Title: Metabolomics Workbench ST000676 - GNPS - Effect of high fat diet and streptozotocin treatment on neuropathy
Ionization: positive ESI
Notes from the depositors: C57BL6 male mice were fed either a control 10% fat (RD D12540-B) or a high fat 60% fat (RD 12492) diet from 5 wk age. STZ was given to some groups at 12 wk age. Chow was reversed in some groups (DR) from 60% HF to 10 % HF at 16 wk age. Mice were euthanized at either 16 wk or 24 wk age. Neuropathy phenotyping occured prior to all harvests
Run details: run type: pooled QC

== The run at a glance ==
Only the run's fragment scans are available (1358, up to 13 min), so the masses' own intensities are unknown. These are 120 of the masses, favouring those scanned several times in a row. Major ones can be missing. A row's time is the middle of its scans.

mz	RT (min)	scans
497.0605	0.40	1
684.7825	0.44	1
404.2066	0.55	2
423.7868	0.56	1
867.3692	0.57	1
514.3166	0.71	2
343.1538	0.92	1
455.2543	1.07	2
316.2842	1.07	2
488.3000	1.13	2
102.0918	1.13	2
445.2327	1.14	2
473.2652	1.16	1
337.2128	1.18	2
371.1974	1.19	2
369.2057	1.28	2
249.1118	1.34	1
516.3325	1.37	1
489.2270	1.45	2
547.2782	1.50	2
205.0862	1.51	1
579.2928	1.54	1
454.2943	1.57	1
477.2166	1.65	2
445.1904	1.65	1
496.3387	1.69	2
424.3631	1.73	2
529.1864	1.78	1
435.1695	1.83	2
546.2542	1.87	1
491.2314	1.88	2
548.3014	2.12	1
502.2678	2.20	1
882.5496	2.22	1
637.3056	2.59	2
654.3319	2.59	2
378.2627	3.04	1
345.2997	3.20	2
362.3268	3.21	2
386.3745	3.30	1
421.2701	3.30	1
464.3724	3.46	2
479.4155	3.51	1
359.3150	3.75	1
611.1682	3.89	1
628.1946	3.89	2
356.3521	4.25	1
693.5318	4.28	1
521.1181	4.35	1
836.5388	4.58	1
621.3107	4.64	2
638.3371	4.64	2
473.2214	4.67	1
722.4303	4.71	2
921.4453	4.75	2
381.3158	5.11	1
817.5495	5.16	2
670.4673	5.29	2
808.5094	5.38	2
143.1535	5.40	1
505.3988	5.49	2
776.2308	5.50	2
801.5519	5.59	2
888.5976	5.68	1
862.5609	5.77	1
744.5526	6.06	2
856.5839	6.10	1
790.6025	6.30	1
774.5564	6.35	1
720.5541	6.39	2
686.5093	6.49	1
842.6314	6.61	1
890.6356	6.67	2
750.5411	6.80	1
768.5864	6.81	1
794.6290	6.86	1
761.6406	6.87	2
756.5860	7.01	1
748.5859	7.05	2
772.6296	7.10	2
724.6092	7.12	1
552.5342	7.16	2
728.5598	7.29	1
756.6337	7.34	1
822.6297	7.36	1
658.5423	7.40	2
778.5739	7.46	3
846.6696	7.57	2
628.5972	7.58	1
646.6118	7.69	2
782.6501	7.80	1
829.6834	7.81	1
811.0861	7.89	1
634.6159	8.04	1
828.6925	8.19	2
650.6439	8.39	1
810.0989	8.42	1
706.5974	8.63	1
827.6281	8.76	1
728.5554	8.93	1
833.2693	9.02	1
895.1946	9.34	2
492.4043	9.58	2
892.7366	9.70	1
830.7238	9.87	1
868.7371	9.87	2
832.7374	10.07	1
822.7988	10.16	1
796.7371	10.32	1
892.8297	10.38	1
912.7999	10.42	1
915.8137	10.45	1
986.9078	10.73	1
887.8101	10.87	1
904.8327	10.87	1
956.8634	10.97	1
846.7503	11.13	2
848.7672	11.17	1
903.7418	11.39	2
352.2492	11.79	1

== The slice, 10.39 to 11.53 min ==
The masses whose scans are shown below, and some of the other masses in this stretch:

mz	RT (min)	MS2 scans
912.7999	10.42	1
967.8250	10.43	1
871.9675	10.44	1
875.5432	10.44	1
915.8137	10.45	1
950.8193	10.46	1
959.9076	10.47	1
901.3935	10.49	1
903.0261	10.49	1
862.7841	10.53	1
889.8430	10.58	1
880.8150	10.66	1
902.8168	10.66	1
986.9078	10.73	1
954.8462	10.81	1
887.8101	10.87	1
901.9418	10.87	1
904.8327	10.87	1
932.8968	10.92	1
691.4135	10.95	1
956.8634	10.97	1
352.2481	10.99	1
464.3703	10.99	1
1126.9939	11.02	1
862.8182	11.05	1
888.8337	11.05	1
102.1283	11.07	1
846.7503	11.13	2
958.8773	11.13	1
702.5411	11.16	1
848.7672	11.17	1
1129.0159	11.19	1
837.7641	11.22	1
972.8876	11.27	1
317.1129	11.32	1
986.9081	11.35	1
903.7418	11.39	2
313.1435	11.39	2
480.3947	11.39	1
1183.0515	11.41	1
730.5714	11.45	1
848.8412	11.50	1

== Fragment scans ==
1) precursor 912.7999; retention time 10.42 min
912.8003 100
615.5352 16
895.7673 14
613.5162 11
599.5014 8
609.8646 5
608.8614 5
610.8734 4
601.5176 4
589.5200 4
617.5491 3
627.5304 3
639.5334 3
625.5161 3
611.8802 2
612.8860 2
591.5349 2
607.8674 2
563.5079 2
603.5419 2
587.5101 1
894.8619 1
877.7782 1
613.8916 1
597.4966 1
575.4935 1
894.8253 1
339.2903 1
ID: Ion formula C58H106NO6+; adduct and structure open. Confidence 0.99. Likely class: Glycerolipids.
Assigned peaks:
- 563.5079: C39H65NO+•
- 589.5200: C38H69O4+
- 591.5349: C38H71O4+
- 599.5014: C39H67O4+
- 601.5176: C39H69O4+
- 613.5162: C40H69O4+
- 615.5352: C40H71O4+
- 617.5491: C40H73O4+
- 625.5161: C41H69O4+
- 639.5334: C42H71O4+
- 912.8003: precursor

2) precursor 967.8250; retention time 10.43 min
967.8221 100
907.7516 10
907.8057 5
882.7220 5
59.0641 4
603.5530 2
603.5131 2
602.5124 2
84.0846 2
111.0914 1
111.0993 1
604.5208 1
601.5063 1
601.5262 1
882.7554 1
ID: Losses from the precursor: C2H4O2 to 907.8057. By mass alone: 111.0914 C6H11N2+. No confident formula. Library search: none.

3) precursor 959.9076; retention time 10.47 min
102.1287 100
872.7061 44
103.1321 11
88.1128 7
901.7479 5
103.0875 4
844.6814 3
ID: By mass alone: 102.1287 C6H16N+, 88.1128 C5H14N+. No confident formula. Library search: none.

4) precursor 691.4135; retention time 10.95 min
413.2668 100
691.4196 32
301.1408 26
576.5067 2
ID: Tentative composition C40H60NaO8+. This scan alone may not settle the call. Confidence 0.84.
Assigned peaks:
- 301.1408: C16H22NaO4+
- 691.4196: precursor

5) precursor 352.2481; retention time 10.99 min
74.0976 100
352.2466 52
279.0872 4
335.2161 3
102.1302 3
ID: Ion formula C20H34NO4+; adduct and structure open. This scan alone may not settle the call.

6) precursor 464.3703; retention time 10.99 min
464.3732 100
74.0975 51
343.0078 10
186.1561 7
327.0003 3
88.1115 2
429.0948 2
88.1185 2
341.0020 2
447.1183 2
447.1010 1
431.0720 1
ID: Tentative composition C28H50NO4+. Confidence 0.76. Likely class: Steroids and steroid derivatives.
Assigned peaks:
- 74.0975: C4H12N+
- 88.1115: C5H14N+
- 464.3732: precursor

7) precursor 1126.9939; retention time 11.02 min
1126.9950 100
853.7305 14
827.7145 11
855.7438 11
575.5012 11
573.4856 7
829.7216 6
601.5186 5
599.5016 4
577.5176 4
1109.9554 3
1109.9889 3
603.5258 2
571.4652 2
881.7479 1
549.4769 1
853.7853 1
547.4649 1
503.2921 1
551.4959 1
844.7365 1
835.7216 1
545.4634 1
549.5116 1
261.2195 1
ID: Tentative composition C71H132NO8+.

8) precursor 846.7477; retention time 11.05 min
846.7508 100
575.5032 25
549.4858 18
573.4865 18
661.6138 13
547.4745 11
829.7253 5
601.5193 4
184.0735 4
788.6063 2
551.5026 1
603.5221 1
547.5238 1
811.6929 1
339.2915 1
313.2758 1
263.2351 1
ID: Ion C53H100NO6+, likely [M+NH4]+ of C53H96O6; structure open. Confidence 0.98.
Assigned peaks:
- 547.4745: C35H63O4+
- 549.4858: C35H65O4+
- 551.5026: C35H67O4+
- 573.4865: C37H65O4+
- 575.5032: C37H67O4+
- 601.5193: C39H69O4+
- 661.6138: C43H81O4+
- 829.7253: C53H97O6+
- 846.7508: precursor

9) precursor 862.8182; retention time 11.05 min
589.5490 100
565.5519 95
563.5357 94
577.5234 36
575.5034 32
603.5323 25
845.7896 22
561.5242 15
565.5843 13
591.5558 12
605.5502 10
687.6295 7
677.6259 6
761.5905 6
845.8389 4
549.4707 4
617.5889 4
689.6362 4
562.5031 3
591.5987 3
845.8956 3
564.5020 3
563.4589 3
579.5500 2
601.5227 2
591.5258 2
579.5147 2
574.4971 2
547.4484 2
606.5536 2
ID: Ion formula C55H108NO5+; adduct and structure open. This scan alone may not settle the call.

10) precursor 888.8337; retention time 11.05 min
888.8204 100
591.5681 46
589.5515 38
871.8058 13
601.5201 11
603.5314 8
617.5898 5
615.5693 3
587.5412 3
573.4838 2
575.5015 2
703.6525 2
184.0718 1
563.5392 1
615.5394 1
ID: Tentative composition C57H110NO5+. This scan alone may not settle the call.

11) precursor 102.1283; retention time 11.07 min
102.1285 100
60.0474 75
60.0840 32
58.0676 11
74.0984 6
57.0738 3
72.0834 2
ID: Tentative composition C6H16N+. May be an in-source fragment.

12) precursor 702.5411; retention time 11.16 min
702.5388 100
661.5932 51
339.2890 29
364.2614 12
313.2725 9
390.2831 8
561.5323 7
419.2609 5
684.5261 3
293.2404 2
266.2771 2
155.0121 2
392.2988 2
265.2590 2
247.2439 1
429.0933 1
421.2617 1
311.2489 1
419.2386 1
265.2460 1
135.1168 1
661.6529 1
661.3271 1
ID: Tentative composition C39H77NO7P+. This scan alone may not settle the call.

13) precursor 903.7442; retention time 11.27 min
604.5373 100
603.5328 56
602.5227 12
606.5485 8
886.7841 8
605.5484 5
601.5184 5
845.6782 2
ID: Tentative composition C57H100NaO6+.

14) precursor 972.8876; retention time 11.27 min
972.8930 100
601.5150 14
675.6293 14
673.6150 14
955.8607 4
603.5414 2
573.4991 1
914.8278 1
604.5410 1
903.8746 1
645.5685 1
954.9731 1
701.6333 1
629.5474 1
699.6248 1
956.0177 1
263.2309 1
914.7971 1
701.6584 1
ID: Ion formula C62H118NO6+; adduct and structure open. Confidence 1.00. Likely class: Glycerolipids.
Assigned peaks:
- 629.5474: C41H73O4+
- 673.6150: C44H81O4+
- 675.6293: C44H83O4+
- 699.6248: C46H83O4+
- 903.8746: C59H115O5+
- 972.8930: precursor

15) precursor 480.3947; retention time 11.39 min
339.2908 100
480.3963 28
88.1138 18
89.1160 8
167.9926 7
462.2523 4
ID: Ranked ion formulas (unconfirmed): C31H50N3O+ 0.17. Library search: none.

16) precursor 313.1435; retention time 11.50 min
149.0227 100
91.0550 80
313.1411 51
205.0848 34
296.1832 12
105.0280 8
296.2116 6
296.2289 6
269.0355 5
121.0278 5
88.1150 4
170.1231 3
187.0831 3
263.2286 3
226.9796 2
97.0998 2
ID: Ranked ion formulas (unconfirmed): C19H21O4+ 0.72. Top candidate: [M+H]+ of C19H20O4. Assuming C19H21O4+: peaks explained: 205.0848 C12H13O3+, 149.0227 C8H5O3+, 121.0278 C7H5O2+, 91.0550 C7H7+. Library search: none.

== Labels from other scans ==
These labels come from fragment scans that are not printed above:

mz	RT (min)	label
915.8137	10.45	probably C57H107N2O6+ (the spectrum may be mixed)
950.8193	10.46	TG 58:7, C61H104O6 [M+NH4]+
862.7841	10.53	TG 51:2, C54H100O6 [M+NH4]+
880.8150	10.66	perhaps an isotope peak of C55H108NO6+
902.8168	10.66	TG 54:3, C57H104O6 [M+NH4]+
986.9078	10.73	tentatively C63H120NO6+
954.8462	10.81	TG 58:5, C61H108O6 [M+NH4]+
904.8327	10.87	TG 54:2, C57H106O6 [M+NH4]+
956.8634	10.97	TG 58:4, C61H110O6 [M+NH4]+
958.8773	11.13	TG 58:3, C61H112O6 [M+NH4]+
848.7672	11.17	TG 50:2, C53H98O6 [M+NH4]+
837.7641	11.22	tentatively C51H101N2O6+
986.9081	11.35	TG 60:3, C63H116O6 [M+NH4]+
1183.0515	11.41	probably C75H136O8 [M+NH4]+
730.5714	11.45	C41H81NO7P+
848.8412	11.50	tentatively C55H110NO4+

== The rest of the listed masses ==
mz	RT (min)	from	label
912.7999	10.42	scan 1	C58H106NO6+
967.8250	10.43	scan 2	unknown
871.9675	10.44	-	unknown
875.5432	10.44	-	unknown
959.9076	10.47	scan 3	unknown
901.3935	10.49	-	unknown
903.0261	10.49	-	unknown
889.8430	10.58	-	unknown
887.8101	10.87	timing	probably [M+H]+ of the molecule that gives 904.8327 (TG 54:2)
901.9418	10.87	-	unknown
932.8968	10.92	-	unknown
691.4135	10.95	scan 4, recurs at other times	tentatively C40H60NaO8+ (perhaps background, or a peak's tail)
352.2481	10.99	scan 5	probably C20H34NO4+
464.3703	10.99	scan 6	tentatively C28H50NO4+
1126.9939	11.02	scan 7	tentatively C71H132NO8+
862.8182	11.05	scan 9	probably C55H108NO5+
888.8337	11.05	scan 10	tentatively C57H110NO5+
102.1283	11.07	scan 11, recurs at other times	tentatively C6H16N+ (perhaps background, or a peak's tail)
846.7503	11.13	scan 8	probably C53H96O6 [M+NH4]+
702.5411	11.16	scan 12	tentatively C39H77NO7P+
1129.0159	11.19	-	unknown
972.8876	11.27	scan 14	C62H118NO6+
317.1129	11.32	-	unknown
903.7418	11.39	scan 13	tentatively C57H100NaO6+
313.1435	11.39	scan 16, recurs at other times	unknown (perhaps background, or a peak's tail)
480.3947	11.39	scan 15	unknown

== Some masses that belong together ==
- At 10.87 min, 2 masses probably come from one molecule, TG 54:2 (C57H106O6): 904.8327 [M+NH4]+ and 887.8101 [M+H]+.